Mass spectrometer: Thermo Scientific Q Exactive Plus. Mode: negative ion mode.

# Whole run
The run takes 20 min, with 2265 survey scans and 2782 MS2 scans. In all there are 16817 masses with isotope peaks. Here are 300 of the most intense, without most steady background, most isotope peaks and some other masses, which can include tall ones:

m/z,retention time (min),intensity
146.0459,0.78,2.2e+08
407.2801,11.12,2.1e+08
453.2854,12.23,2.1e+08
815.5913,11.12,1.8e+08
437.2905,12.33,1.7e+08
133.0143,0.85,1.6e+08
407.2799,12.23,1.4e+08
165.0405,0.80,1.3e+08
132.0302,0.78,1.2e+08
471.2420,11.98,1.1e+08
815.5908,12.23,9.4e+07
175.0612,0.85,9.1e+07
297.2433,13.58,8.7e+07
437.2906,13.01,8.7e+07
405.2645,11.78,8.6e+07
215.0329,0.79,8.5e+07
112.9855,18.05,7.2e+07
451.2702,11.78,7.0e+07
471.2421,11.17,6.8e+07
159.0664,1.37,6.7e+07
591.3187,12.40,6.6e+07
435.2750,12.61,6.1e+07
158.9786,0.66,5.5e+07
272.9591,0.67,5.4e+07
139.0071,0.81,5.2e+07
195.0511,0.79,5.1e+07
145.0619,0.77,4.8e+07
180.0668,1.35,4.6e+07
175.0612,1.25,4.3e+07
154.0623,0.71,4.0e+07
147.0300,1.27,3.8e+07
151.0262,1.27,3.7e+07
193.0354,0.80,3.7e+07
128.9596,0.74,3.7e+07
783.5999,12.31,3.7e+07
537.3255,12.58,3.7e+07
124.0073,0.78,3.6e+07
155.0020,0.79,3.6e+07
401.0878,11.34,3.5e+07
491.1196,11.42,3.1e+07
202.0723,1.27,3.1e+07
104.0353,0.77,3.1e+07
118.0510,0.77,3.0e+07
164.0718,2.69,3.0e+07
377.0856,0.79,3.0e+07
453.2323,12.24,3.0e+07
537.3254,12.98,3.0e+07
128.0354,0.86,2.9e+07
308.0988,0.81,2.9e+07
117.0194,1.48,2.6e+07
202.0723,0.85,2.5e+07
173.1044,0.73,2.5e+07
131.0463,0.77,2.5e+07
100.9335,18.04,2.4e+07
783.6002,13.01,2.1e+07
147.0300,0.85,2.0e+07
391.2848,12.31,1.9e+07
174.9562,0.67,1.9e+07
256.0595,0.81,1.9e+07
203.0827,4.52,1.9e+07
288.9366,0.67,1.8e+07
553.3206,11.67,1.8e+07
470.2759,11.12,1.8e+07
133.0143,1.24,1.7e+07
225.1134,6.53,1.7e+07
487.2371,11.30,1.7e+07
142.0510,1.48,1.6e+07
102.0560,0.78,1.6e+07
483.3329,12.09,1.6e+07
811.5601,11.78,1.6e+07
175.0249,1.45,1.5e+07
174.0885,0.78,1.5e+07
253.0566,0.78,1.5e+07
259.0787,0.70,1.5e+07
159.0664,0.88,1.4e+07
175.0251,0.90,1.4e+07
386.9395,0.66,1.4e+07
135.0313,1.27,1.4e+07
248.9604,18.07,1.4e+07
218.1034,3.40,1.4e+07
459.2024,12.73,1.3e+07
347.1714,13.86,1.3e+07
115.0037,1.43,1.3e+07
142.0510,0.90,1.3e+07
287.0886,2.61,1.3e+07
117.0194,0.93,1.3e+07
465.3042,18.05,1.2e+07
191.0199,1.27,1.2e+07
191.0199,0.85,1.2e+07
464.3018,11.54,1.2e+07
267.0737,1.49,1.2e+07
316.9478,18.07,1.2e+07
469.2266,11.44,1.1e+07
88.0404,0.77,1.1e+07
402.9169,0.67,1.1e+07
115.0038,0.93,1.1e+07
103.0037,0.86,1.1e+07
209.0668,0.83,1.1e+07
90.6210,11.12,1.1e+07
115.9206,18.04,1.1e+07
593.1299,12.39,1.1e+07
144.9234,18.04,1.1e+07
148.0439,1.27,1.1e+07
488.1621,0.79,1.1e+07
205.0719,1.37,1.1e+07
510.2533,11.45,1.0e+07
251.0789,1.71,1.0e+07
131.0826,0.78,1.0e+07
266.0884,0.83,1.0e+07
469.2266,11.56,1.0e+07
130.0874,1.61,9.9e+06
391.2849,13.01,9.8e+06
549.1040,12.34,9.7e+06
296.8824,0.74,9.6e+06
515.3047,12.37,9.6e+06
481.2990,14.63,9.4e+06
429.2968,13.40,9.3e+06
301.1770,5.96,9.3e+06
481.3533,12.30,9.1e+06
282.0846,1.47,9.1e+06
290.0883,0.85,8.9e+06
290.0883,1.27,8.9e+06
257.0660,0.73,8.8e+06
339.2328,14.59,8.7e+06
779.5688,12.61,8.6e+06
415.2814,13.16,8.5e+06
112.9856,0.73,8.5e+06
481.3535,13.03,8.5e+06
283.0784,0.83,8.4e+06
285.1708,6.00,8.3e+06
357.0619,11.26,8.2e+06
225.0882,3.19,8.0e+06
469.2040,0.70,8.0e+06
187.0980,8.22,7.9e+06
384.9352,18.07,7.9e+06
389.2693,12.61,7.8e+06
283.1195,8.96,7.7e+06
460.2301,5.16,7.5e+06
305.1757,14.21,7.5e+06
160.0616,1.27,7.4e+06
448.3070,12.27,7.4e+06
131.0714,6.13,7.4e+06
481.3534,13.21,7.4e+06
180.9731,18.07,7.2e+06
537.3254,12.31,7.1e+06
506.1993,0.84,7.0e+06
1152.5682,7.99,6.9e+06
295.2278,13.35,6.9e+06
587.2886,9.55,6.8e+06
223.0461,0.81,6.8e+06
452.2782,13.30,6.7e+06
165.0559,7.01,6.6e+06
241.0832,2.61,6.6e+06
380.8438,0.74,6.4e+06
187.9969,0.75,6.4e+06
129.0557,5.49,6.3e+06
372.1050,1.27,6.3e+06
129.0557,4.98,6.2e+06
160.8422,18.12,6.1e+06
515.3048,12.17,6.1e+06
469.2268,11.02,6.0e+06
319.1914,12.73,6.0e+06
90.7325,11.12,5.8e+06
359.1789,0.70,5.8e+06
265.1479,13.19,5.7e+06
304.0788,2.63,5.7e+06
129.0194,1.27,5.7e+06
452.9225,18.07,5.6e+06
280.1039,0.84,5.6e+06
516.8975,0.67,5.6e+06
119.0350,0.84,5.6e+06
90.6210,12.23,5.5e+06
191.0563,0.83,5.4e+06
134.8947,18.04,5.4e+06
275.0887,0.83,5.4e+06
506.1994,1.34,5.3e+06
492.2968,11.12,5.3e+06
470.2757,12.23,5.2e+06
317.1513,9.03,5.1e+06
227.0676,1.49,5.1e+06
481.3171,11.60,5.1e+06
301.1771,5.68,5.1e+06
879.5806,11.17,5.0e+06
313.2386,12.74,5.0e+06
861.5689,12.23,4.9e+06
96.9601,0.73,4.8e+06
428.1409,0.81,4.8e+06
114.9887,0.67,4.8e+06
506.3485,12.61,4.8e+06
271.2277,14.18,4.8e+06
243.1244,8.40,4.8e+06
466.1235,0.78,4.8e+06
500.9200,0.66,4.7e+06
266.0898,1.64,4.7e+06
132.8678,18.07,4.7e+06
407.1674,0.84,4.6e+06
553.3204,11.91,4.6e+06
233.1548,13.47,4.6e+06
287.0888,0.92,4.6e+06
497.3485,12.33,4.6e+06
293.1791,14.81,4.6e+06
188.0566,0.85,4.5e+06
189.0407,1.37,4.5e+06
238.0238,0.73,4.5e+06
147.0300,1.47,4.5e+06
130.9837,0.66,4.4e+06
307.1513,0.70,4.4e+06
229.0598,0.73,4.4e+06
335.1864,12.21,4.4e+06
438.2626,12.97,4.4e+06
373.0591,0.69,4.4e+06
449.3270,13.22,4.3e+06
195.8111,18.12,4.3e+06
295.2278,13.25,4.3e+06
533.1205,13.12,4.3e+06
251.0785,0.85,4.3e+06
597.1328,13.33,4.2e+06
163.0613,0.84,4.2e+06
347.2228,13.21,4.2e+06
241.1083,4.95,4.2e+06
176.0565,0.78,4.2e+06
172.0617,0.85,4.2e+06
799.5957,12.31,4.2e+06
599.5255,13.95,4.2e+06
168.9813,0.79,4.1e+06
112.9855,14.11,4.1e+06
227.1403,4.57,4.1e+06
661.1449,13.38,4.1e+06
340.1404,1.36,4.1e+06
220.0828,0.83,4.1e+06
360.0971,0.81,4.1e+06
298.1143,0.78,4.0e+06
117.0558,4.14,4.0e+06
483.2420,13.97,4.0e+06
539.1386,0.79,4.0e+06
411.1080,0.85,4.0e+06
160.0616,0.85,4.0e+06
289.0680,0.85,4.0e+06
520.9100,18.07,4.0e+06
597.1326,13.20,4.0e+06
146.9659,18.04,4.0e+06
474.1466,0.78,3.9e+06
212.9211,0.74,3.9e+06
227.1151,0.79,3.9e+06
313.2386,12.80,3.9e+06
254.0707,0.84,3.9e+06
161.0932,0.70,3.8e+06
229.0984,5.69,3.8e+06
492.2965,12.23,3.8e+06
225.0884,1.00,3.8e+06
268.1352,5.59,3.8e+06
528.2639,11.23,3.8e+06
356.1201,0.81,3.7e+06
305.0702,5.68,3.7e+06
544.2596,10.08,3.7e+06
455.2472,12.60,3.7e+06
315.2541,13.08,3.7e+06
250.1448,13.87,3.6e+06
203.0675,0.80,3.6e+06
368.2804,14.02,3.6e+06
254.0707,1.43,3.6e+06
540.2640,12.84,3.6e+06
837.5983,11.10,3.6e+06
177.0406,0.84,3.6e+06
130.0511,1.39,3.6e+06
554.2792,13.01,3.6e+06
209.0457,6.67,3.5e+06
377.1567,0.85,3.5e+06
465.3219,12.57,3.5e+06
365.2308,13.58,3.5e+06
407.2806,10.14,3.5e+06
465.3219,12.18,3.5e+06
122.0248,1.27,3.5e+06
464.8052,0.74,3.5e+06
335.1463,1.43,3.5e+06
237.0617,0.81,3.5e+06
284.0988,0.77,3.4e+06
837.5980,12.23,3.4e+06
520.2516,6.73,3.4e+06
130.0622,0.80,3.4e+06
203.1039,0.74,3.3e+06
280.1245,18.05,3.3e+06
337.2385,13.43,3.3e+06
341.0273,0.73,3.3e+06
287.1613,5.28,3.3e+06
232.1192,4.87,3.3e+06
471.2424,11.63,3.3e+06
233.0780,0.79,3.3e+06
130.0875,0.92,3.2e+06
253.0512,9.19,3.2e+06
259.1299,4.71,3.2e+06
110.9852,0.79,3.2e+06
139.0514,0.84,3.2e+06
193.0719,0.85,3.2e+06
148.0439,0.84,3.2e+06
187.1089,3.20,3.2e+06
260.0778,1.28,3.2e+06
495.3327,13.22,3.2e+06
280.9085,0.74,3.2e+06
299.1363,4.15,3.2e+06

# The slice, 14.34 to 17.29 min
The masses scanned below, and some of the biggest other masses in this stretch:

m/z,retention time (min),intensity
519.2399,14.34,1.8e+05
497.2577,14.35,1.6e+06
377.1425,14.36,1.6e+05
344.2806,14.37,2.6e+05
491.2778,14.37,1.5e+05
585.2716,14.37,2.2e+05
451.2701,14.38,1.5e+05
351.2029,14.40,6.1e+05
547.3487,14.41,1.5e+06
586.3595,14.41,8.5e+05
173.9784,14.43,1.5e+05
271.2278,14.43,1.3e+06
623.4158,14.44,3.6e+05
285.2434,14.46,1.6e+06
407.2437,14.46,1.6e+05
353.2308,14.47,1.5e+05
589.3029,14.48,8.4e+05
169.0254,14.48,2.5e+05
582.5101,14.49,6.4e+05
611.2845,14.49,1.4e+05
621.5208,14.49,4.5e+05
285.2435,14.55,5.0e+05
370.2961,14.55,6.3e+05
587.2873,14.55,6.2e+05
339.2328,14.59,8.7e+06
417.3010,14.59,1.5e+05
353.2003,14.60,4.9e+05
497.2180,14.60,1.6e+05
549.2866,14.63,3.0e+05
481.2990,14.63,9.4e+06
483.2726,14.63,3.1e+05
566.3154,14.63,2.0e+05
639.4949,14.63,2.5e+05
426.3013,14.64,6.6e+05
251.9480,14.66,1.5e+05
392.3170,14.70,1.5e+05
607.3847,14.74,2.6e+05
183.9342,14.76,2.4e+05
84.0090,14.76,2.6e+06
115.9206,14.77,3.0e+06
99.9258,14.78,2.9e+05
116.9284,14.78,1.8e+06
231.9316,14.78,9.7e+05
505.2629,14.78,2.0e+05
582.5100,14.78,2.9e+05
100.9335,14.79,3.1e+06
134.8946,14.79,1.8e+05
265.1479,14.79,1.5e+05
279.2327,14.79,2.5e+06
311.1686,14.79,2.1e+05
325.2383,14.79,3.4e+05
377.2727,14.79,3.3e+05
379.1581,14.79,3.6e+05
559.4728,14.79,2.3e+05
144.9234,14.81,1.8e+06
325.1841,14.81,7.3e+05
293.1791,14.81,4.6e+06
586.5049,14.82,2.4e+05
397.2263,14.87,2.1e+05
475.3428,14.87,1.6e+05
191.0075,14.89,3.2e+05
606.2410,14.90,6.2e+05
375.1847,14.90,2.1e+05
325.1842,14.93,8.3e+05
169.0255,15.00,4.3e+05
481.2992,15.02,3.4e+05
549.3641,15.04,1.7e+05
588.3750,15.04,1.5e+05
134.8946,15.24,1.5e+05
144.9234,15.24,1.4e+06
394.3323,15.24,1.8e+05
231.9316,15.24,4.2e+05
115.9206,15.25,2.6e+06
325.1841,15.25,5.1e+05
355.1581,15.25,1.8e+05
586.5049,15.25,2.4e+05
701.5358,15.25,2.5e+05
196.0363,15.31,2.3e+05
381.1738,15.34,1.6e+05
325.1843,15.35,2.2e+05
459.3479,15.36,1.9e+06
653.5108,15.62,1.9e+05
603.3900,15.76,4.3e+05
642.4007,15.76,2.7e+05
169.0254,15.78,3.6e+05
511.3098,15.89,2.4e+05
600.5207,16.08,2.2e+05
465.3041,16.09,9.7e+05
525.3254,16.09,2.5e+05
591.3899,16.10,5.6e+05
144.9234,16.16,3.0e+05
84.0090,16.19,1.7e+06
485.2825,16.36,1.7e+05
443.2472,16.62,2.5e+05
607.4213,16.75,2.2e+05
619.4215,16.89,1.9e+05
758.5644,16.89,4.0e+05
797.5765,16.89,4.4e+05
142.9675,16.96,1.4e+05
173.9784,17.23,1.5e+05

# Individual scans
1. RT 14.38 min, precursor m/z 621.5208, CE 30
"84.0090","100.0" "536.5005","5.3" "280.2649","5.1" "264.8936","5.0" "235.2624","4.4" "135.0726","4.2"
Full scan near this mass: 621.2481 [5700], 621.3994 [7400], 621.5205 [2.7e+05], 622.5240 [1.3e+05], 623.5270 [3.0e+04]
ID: Candidate ion formulas, none certain: C37H69N2O5- 0.29.

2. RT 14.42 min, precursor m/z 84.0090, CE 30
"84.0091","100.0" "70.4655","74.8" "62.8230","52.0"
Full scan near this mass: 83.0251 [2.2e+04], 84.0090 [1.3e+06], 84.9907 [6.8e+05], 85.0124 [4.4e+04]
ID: Best ion formula, uncertain: C3H2NO2-. Possibly formed in the source. Much of the strong signal is not assigned to this ion.

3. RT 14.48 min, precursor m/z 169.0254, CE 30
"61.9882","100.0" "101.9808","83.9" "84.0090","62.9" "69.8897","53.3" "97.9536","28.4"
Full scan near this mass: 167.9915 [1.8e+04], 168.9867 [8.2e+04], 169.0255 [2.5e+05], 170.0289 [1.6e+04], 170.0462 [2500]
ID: Best ion formula, uncertain: C6H5N2O4-. Much of the strong signal is not assigned to this ion.

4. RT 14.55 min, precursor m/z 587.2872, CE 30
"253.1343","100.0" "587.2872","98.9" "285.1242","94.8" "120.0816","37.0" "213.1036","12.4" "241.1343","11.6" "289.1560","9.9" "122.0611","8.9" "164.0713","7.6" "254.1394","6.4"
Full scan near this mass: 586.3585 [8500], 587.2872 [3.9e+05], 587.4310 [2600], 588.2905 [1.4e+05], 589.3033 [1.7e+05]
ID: Candidate ion formulas, none certain: C33H39N4O6- 0.09.

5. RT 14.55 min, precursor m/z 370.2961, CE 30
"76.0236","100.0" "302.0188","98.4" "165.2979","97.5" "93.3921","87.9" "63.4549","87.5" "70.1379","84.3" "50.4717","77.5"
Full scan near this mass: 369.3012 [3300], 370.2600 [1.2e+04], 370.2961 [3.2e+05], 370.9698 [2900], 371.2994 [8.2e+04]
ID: Best ion formula, uncertain: C21H40NO4-. A better scan would help confirm this. Much of the strong signal is not assigned to this ion.

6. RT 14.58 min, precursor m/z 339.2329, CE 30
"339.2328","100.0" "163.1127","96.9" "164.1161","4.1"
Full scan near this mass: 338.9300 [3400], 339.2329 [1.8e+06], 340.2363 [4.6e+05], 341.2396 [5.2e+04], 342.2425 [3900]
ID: [M-H]- of C23H32O2, probably 2,2`-Methylenebis(6-tert-butyl-p-cresol), Cc1cc(Cc2cc(C)cc(C(C)(C)C)c2O)c(O)c(C(C)(C)C)c1. Class: Benzene and substituted derivatives.
Candidates for C23H32O2 [M-H]-, with the chance of each: 2,2`-Methylenebis(6-tert-butyl-p-cresol), Cc1cc(Cc2cc(C)cc(C(C)(C)C)c2O)c(O)c(C(C)(C)C)c1 0.88 | other 0.12
Peak formulas, by exact mass: 339.2328 = C23H31O2- (precursor) | 163.1127 = C11H15O-

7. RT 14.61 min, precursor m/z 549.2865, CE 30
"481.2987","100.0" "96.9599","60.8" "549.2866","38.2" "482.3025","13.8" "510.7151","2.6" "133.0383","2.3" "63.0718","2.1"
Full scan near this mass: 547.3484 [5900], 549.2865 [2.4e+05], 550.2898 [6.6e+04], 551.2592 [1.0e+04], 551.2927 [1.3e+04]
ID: Best ion formula, uncertain: C28H46NaO7S-. This ion alone may not settle the call.
Peak formulas, by exact mass: 549.2866 = C28H46NaO7S- (precursor) | 481.2987 = C27H45O5S- loss of CHNaO2 | 96.9599 = HO4S-

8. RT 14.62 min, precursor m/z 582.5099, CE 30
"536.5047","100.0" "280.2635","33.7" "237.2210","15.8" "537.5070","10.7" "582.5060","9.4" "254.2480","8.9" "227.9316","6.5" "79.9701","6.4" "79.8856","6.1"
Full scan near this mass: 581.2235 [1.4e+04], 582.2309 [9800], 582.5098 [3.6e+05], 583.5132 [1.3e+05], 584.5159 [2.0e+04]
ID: Composition C35H68NO5-; not identified further. Class: Sphingolipids.
Peak formulas, by exact mass: 582.5060 = C35H68NO5- (precursor) | 536.5047 = C34H66NO3- loss of CH2O2 | 280.2635 = C18H34NO- | 254.2480 = C16H32NO-

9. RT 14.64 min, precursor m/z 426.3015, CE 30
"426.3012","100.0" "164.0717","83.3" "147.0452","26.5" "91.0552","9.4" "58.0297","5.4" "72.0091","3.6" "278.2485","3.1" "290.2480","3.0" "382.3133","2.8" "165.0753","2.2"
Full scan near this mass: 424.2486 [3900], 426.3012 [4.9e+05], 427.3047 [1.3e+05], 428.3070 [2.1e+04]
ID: A weak lead: FA 18:2 amide of phenylalanine, C27H41NO3, [M-H]-.
Peak formulas, by exact mass: 426.3012 = C27H40NO3- (precursor) | 164.0717 = C9H10NO2- | 147.0452 = C9H7O2- | 91.0552 = C7H7- | 72.0091 = C2H2NO2- | 58.0297 = C2H4NO-

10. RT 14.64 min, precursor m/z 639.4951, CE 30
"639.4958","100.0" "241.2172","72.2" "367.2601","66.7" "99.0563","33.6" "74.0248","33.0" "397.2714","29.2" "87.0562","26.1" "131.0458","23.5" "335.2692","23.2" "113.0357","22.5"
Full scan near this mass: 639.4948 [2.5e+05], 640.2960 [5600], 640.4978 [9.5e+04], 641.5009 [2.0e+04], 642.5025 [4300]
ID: Composition C36H67N2O7-; not identified further. Class: Carboxylic acids and derivatives.
Peak formulas, by exact mass: 639.4958 = C36H67N2O7- (precursor) | 397.2714 = C21H37N2O5- | 367.2601 = C20H35N2O4- | 335.2692 = C20H35N2O2- | 241.2172 = C15H29O2- | 131.0458 = C4H7N2O3- | 113.0357 = C4H5N2O2- | 99.0563 = C4H7N2O- | 87.0562 = C3H7N2O- | 74.0248 = C2H4NO2-

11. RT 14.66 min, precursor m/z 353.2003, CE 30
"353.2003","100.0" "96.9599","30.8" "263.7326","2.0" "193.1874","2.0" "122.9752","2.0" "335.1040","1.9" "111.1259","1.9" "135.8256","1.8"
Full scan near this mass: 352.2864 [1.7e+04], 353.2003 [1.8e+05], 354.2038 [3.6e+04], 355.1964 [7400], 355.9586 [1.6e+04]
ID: Best ion formula, uncertain: C16H33O6S-.
Candidates for C16H34O6S [M-H]-, with the chance of each: 2-(2-dodecoxyethoxy)ethyl hydrogen sulfate, CCCCCCCCCCCCOCCOCCOS(=O)(=O)O 0.14 | other 0.86
Peak formulas, by exact mass: 353.2003 = C16H33O6S- (precursor) | 122.9752 = C2H3O4S- | 96.9599 = HO4S-

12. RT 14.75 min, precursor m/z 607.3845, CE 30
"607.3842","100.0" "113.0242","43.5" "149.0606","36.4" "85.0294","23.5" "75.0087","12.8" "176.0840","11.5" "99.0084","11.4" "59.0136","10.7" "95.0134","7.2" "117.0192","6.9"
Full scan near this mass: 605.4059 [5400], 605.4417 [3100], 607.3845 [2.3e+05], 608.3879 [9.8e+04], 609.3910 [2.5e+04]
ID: Ion C34H55O9-, likely [M-H]- of C34H56O9; structure open.
Peak formulas, by exact mass: 607.3842 = C34H55O9- (precursor) | 176.0840 = C11H12O2-• | 149.0606 = C9H9O2- | 117.0192 = C4H5O4- | 113.0242 = C5H5O3- | 99.0084 = C4H3O3- | 95.0134 = C5H3O2- | 85.0294 = C4H5O2- | 75.0087 = C2H3O3- | 59.0136 = C2H3O2-

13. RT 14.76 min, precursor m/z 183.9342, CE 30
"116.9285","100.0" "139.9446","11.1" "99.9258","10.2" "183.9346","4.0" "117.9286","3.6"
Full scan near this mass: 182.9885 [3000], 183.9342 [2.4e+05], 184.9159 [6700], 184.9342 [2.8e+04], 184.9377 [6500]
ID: Likely inorganic or metal-containing ion.

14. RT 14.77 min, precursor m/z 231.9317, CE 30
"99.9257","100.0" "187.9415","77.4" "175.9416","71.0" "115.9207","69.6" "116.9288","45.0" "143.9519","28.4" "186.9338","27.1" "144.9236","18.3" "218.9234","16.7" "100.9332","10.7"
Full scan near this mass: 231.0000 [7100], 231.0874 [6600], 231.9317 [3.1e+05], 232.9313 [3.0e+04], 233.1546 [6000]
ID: Likely inorganic or metal-containing ion.

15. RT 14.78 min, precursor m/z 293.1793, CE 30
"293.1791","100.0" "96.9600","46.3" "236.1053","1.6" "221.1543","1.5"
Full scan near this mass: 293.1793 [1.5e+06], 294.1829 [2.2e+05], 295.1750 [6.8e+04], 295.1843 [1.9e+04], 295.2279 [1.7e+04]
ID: Ion C14H29O4S-, likely [M-H]- of C14H30O4S; structure open. Class: Organic sulfuric acids and derivatives.
Peak formulas, by exact mass: 293.1791 = C14H29O4S- (precursor) | 96.9600 = HO4S-

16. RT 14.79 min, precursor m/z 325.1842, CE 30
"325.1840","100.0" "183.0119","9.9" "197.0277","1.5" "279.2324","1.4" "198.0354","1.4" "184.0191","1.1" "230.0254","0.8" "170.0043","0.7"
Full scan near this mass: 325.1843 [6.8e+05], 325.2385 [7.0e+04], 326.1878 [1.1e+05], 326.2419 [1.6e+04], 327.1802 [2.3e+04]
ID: [M-H]- of C18H30O3S; a weak lead is 4-dodecan-6-ylbenzenesulfonic acid, CCCCCCC(CCCCC)c1ccc(S(=O)(=O)O)cc1 or something close to it. Class: Benzene and substituted derivatives.
Peak formulas, by exact mass: 325.1840 = C18H29O3S- (precursor) | 198.0354 = C9H10O3S-• | 197.0277 = C9H9O3S- | 184.0191 = C8H8O3S-• | 183.0119 = C8H7O3S-

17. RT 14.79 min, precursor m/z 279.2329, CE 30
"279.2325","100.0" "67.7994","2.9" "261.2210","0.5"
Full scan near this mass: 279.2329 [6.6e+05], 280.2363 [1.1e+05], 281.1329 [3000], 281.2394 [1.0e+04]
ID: Composition C18H31O2-; not identified further. A better scan would help confirm this.

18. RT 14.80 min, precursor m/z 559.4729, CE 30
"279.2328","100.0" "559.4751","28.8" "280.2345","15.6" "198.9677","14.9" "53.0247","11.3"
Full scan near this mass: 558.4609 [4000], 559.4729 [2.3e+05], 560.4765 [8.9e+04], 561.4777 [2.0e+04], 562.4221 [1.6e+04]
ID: Composition C36H63O4-; not identified further.
Peak formulas, by exact mass: 559.4751 = C36H63O4- (precursor) | 279.2328 = C18H31O2-

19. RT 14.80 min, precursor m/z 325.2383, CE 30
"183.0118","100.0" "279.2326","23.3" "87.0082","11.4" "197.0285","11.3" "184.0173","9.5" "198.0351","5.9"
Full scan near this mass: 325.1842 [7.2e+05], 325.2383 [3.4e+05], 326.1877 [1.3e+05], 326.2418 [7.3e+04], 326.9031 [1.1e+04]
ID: Best ion formula, uncertain: C19H33O4-. This ion alone may not settle the call. The spectrum may be mixed.

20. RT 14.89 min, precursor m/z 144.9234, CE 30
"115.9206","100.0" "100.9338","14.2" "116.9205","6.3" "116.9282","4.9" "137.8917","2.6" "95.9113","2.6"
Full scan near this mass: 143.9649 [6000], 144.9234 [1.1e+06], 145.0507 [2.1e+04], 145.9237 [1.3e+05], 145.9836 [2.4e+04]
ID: Likely inorganic or metal-containing ion.

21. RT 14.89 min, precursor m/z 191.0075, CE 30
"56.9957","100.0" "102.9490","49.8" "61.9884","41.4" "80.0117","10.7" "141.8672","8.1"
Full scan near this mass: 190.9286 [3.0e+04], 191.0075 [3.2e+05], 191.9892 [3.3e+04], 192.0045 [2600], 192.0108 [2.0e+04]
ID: Composition C6H4N2NaO4-; not identified further. This ion alone may not settle the call.

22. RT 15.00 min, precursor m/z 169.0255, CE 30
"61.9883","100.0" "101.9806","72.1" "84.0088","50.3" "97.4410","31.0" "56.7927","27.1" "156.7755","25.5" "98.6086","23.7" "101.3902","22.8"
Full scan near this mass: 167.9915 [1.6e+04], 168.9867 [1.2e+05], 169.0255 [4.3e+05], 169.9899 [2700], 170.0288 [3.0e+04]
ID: Best ion formula, uncertain: C6H5N2O4-. Much of the strong signal is not assigned to this ion.

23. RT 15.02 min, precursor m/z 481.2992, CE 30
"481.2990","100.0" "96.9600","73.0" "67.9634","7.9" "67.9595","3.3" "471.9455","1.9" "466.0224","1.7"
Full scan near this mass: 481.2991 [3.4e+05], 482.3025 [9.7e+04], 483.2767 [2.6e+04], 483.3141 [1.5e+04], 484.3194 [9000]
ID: Ion C27H45O5S-, likely [M-H]- of C27H46O5S; structure open. Class: Steroids and steroid derivatives. A better scan would help confirm this.
Candidates for C27H46O5S [M-H]-, with the chance of each: larsucosterol, CC(CCCC(C)(C)O)C1CCC2C3CC=C4CC(OS(=O)(=O)O)CCC4(C)C3CCC12C 0.39 | hydroxycholesterol 24-sulfate, CC(C)C(CCC(C)C1CCC2C3CC=C4CC(O)CCC4(C)C3CCC12C)OS(=O)(=O)O 0.08 | hydroxycholesterol 3-sulfate, CC(C)C(O)CCC(C)C1CCC2C3CC=C4CC(OS(=O)(=O)O)CCC4(C)C3CCC12C 0.06 | 26-hydroxycholesterol 3-sulfate, CC(CO)CCCC(C)C1CCC2C3CC=C4CC(OS(=O)(=O)O)CCC4(C)C3CCC12C 0.03 | CC(CCCC(C)C1CCC2C3CC=C4CCCCC4(C)C3CCC12C)C(O)OS(=O)(=O)O 0.03 | other 0.41
Peak formulas, by exact mass: 481.2990 = C27H45O5S- (precursor) | 96.9600 = HO4S-

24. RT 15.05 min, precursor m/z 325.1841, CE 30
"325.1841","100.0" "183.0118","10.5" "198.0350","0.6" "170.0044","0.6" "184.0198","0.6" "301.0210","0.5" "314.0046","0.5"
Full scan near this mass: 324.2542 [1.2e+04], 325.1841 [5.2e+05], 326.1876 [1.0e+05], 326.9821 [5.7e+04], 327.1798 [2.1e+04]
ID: Ion C18H29O3S-, likely [M-H]- of C18H30O3S; structure open. Class: Benzene and substituted derivatives.
Candidates for C18H30O3S [M-H]-, with the chance of each: 4-dodecan-3-ylbenzenesulfonic acid, CCCCCCCCCC(CC)c1ccc(S(=O)(=O)O)cc1 0.14 | 4-dodecan-6-ylbenzenesulfonic acid, CCCCCCC(CCCCC)c1ccc(S(=O)(=O)O)cc1 0.12 | 4-dodecan-2-ylbenzenesulfonic acid, CCCCCCCCCCC(C)c1ccc(S(=O)(=O)O)cc1 0.06 | Dodecylbenzenesulfonic acid, CCCCCCCCCCCCc1ccc(S(=O)(=O)O)cc1 0.05 | other 0.63
Peak formulas, by exact mass: 325.1841 = C18H29O3S- (precursor) | 183.0118 = C8H7O3S-

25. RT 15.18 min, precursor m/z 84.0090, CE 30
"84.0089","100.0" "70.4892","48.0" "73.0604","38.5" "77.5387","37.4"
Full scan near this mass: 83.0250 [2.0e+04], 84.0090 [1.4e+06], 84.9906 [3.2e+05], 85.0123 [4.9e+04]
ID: Composition C3H2NO2-; not identified further. Possibly formed in the source.

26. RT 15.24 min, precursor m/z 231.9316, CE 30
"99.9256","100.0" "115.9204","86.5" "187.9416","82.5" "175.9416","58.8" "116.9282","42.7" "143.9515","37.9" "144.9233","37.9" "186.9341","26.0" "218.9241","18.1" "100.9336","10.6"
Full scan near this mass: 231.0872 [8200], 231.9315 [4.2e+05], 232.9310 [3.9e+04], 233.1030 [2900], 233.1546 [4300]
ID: Likely inorganic or metal-containing ion.

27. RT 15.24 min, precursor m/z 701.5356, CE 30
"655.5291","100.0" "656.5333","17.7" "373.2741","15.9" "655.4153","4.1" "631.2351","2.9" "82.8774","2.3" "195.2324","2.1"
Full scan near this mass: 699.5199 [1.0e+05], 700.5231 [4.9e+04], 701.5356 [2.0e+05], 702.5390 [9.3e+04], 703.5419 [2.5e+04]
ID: Composition C43H73O7-; not identified further. Class: Steroids and steroid derivatives.
Peak formulas, by exact mass: 655.5291 = C42H71O5- loss of CH2O2 | 373.2741 = C24H37O3-

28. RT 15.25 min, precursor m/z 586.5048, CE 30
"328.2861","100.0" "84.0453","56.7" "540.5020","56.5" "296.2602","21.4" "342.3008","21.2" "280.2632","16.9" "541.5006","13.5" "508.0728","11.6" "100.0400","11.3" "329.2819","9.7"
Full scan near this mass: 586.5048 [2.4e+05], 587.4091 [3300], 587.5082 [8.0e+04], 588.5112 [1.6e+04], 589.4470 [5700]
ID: Composition C34H68NO6-; not identified further. Class: Sphingolipids.
Peak formulas, by exact mass: 342.3008 = C20H40NO3- | 328.2861 = C19H38NO3- | 296.2602 = C18H34NO2- | 100.0400 = C4H6NO2- | 84.0453 = C4H6NO-

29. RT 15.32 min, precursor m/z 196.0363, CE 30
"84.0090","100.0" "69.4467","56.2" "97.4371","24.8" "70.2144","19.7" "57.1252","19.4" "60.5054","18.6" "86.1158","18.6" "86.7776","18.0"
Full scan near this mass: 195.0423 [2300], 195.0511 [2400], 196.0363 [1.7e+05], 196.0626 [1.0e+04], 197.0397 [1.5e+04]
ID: Composition C7H6N3O4-; not identified further. A better scan would help confirm this. Much of the strong signal is not assigned to this ion.

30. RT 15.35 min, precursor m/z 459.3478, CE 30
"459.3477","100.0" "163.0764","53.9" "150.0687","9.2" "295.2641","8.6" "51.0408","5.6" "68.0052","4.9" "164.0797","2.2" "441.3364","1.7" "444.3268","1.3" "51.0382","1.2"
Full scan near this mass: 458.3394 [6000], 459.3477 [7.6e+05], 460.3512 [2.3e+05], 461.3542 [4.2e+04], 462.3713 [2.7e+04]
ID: Ion C29H47O4-, likely [M-H]- of C29H48O4; structure open. Class: Prenol lipids.
Candidates for C29H48O4 [M-H]-, with the chance of each: 13'-carboxy-alpha-tocopherol, Cc1c(C)c2c(c(C)c1O)CCC(C)(CCCC(C)CCCC(C)CCCC(C)C(=O)O)O2 0.51 | Cc1c(C)c2c(c(C)c1O)CCC(C)(CCCC(C)CCCC(CCCC(C)C)C(=O)O)O2 (in silico) 0.03 | other 0.46
Peak formulas, by exact mass: 459.3477 = C29H47O4- (precursor) | 295.2641 = C19H35O2- | 163.0764 = C10H11O2- | 150.0687 = C9H10O2-•

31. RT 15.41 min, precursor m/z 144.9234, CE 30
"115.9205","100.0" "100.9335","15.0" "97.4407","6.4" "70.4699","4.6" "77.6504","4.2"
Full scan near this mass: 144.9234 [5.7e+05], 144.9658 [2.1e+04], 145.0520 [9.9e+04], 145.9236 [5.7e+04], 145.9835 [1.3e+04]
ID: Likely inorganic or metal-containing ion.

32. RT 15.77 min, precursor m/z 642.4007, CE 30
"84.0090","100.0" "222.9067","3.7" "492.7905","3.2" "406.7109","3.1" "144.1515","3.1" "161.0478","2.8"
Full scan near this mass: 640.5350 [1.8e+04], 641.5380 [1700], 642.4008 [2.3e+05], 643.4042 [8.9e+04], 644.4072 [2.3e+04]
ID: Candidate ion formulas, none certain: C37H56NO8- 0.38.

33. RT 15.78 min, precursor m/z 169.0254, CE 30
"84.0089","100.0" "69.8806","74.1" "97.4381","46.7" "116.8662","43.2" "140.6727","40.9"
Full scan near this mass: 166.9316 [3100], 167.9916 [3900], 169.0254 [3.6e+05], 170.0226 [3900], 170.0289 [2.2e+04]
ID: Composition C6H5N2O4-; not identified further. Much of the strong signal is not assigned to this ion.

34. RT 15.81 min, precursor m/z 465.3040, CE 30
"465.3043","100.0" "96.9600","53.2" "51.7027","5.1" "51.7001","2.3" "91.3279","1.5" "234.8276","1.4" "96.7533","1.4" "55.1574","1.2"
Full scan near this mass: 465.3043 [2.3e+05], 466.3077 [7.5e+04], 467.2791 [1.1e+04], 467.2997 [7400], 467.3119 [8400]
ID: [M-H]- of C27H46O4S; probably cholesterol sulfate, CC(C)CCCC(C)C1CCC2C3CC=C4CC(OS(=O)(=O)O)CCC4(C)C3CCC12C or a near isomer. Class: Steroids and steroid derivatives. A better scan would help confirm this.
Candidates for C27H46O4S [M-H]-, with the chance of each: cholesterol sulfate, CC(C)CCCC(C)C1CCC2C3CC=C4CC(OS(=O)(=O)O)CCC4(C)C3CCC12C 0.37 | CC(CCC(C)(C)C)C1CCC2C3CC=C4CC(OS(=O)(=O)O)CCC4(C)C3CCC12C 0.09 | CC(C)CCCC(C)C1CCC2C3CC=C4CCCC(OS(=O)(=O)O)C4(C)C3CCC12C 0.07 | CC(C)CCCC(C)C1CC2C3CC=C4CC(OS(=O)(=O)O)CCC4(C)C3CCC2(C)C1 0.07 | CCCCCCCCC1CCC2C3CC=C4CC(OS(=O)(=O)O)CCC4(C)C3CCC12C 0.03 | other 0.37
Peak formulas, by exact mass: 465.3043 = C27H45O4S- (precursor) | 96.9600 = HO4S-

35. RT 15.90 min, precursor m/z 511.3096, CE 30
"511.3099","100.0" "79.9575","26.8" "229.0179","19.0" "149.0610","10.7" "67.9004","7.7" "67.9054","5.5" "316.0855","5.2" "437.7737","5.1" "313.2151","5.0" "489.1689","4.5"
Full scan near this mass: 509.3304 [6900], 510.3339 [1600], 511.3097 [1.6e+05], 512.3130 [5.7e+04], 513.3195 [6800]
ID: Composition C28H47O6S-; not identified further. A better scan would help confirm this.

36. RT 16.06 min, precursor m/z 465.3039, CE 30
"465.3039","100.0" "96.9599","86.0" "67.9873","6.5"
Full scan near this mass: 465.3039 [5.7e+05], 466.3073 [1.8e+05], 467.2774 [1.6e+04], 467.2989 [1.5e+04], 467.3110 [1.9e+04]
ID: [M-H]- of C27H46O4S; probably cholesterol sulfate, CC(C)CCCC(C)C1CCC2C3CC=C4CC(OS(=O)(=O)O)CCC4(C)C3CCC12C or a near isomer. Class: Steroids and steroid derivatives.
Candidates for C27H46O4S [M-H]-, with the chance of each: cholesterol sulfate, CC(C)CCCC(C)C1CCC2C3CC=C4CC(OS(=O)(=O)O)CCC4(C)C3CCC12C 0.48 | 5a-cholest-7-en-3b-ol sulfate, CC(C)CCCC(C)C1CCC2C3=CCC4CC(OS(=O)(=O)O)CCC4(C)C3CCC21C 0.04 | other 0.48
Peak formulas, by exact mass: 465.3039 = C27H45O4S- (precursor) | 96.9599 = HO4S-

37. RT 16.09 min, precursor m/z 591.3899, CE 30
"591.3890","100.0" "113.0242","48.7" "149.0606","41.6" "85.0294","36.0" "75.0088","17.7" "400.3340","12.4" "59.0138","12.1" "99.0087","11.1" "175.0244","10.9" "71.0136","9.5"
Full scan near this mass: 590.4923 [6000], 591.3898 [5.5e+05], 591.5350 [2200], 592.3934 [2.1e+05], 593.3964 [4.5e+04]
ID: Ion C34H55O8-, likely [M-H]- of C34H56O8; structure open. Class: Prenol lipids.
Candidates for C34H56O8 [M-H]-, with the chance of each: Cc1c(OC2OC(C(=O)O)C(O)C(O)C2O)cc2c(c1C)OC(C)(CCCC(C)CCCC(C)CCCC(C)C)CC2 (in silico) 0.15 | other 0.85
Peak formulas, by exact mass: 591.3890 = C34H55O8- (precursor) | 400.3340 = C27H44O2-• | 175.0244 = C6H7O6- | 149.0606 = C9H9O2- | 113.0242 = C5H5O3- | 99.0087 = C4H3O3- | 85.0294 = C4H5O2- | 75.0088 = C2H3O3- | 71.0136 = C3H3O2- | 59.0138 = C2H3O2-

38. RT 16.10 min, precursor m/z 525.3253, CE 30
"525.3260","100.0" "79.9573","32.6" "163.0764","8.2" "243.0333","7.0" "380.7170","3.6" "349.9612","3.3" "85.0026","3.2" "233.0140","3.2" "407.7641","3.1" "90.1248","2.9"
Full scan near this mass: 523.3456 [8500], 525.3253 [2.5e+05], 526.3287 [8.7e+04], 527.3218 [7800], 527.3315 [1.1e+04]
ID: Candidate ion formulas, none certain: C29H49O6S- 0.30.

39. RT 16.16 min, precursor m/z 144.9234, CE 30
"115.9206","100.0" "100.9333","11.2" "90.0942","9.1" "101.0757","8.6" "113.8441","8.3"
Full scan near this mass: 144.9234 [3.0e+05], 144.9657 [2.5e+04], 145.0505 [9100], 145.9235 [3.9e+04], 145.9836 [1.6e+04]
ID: Likely inorganic or metal-containing ion. A better scan would help confirm this.

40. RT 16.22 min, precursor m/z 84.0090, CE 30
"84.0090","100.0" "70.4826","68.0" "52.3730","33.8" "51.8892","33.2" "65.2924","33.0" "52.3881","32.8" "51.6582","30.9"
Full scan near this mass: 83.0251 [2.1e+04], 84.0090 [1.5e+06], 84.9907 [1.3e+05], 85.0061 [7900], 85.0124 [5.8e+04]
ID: Best ion formula, uncertain: C3H2NO2-. A better scan would help confirm this. Much of the strong signal is not assigned to this ion.

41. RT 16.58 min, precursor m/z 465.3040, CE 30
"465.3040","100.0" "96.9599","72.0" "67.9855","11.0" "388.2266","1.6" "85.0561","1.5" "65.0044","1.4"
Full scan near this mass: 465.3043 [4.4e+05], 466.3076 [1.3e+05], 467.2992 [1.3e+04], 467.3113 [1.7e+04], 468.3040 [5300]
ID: Tentatively cholesterol sulfate, CC(C)CCCC(C)C1CCC2C3CC=C4CC(OS(=O)(=O)O)CCC4(C)C3CCC12C (C27H46O4S, [M-H]-). Class: Steroids and steroid derivatives.
Candidates for C27H46O4S [M-H]-, with the chance of each: cholesterol sulfate, CC(C)CCCC(C)C1CCC2C3CC=C4CC(OS(=O)(=O)O)CCC4(C)C3CCC12C 0.58 | 5a-cholest-7-en-3b-ol sulfate, CC(C)CCCC(C)C1CCC2C3=CCC4CC(OS(=O)(=O)O)CCC4(C)C3CCC21C 0.03 | other 0.39
Peak formulas, by exact mass: 465.3040 = C27H45O4S- (precursor) | 96.9599 = HO4S-

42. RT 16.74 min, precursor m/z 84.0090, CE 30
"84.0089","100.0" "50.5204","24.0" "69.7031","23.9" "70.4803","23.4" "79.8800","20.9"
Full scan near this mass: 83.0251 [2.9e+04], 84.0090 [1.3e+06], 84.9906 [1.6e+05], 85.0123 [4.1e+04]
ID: Best ion formula, uncertain: C3H2NO2-. Possibly formed in the source.

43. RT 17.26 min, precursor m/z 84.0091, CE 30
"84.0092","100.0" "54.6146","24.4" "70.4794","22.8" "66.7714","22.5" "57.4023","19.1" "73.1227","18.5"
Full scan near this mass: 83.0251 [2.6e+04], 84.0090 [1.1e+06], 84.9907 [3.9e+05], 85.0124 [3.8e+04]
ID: Best ion formula, uncertain: C3H2NO2-. Possibly formed in the source. Much of the strong signal is not assigned to this ion.

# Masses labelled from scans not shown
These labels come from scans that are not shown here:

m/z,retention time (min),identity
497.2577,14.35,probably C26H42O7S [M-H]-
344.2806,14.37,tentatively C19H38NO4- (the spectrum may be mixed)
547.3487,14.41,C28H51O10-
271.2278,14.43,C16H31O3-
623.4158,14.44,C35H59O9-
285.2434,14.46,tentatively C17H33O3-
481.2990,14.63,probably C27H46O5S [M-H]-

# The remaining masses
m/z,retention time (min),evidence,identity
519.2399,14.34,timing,probably [M+Na-2H]- of the molecule that gives 497.2577 (C26H42O7S)
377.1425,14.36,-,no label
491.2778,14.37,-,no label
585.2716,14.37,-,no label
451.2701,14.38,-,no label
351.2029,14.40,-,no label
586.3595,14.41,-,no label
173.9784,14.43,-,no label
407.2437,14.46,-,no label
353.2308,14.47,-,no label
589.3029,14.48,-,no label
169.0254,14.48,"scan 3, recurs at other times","tentatively C6H5N2O4- (the spectrum may be mixed) (perhaps background, or a peak's tail)"
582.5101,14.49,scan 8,C35H68NO5-
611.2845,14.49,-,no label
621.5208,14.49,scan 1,no label
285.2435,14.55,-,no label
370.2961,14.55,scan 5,tentatively C21H40NO4- (the spectrum may be mixed)
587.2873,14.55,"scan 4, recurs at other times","no label (perhaps background, or a peak's tail)"
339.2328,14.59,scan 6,"likely 2,2`-Methylenebis(6-tert-butyl-p-cresol), C23H32O2 [M-H]-, usually a lab contaminant"
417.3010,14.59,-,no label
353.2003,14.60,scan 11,tentatively C16H33O6S-
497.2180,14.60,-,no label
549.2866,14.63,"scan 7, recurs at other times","tentatively C28H46NaO7S- (perhaps background, or a peak's tail)"
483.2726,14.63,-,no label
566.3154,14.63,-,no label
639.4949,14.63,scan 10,C36H67N2O7-
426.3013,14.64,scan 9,"tentatively FA 18:2 amide of phenylalanine, C27H41NO3 [M-H]-"
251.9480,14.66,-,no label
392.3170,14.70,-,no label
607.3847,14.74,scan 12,probably C34H56O9 [M-H]-
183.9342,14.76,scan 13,probably an inorganic or metal-containing ion
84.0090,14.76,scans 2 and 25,tentatively C3H2NO2- (the spectrum may be mixed)
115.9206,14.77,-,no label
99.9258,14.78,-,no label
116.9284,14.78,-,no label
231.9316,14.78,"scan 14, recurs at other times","probably an inorganic or metal-containing ion (perhaps background, or a peak's tail)"
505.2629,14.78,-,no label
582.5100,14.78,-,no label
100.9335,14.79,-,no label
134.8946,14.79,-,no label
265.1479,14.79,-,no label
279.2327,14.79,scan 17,probably C18H31O2-
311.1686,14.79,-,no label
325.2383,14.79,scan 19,tentatively C19H33O4- (the spectrum may be mixed)
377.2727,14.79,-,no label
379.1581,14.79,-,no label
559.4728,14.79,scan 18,C36H63O4-
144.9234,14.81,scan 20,probably an inorganic or metal-containing ion
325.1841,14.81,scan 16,"tentatively 4-dodecan-6-ylbenzenesulfonic acid or an isomer, C18H30O3S [M-H]-, usually a lab contaminant"
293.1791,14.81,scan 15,probably C14H30O4S [M-H]-
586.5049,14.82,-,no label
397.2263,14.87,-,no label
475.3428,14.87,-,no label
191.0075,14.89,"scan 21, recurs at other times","probably C6H4N2NaO4- (perhaps background, or a peak's tail)"
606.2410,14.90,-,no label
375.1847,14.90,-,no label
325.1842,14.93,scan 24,probably C18H30O3S [M-H]-
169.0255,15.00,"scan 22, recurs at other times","tentatively C6H5N2O4- (the spectrum may be mixed) (perhaps background, or a peak's tail)"
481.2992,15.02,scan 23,probably C27H46O5S [M-H]-
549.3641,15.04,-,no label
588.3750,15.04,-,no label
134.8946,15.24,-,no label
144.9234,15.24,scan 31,probably an inorganic or metal-containing ion
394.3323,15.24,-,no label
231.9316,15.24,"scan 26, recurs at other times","probably an inorganic or metal-containing ion (perhaps background, or a peak's tail)"
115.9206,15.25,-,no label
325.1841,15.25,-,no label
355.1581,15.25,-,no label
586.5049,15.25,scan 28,C34H68NO6-
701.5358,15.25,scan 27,C43H73O7-
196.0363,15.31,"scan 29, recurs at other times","probably C7H6N3O4- (the spectrum may be mixed) (perhaps background, or a peak's tail)"
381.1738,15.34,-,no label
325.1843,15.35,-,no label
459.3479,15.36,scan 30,probably C29H48O4 [M-H]-
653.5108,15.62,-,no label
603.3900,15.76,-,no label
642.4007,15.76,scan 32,no label
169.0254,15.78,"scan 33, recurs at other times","probably C6H5N2O4- (the spectrum may be mixed) (perhaps background, or a peak's tail)"
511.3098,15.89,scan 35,probably C28H47O6S-
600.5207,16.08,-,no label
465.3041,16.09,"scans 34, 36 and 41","likely cholesterol sulfate or an isomer, C27H46O4S [M-H]-"
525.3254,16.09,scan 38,no label
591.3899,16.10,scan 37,probably C34H56O8 [M-H]-
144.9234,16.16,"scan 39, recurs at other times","probably an inorganic or metal-containing ion (perhaps background, or a peak's tail)"
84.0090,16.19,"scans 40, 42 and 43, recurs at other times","tentatively C3H2NO2- (the spectrum may be mixed) (perhaps background, or a peak's tail)"
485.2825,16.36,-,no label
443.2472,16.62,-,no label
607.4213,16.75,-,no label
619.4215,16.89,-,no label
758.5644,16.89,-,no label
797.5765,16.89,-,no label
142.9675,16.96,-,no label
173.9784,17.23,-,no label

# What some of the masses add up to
- At 14.35 min, 2 masses probably come from one molecule, C26H42O7S: 497.2577 [M-H]- and 519.2399 [M+Na-2H]-.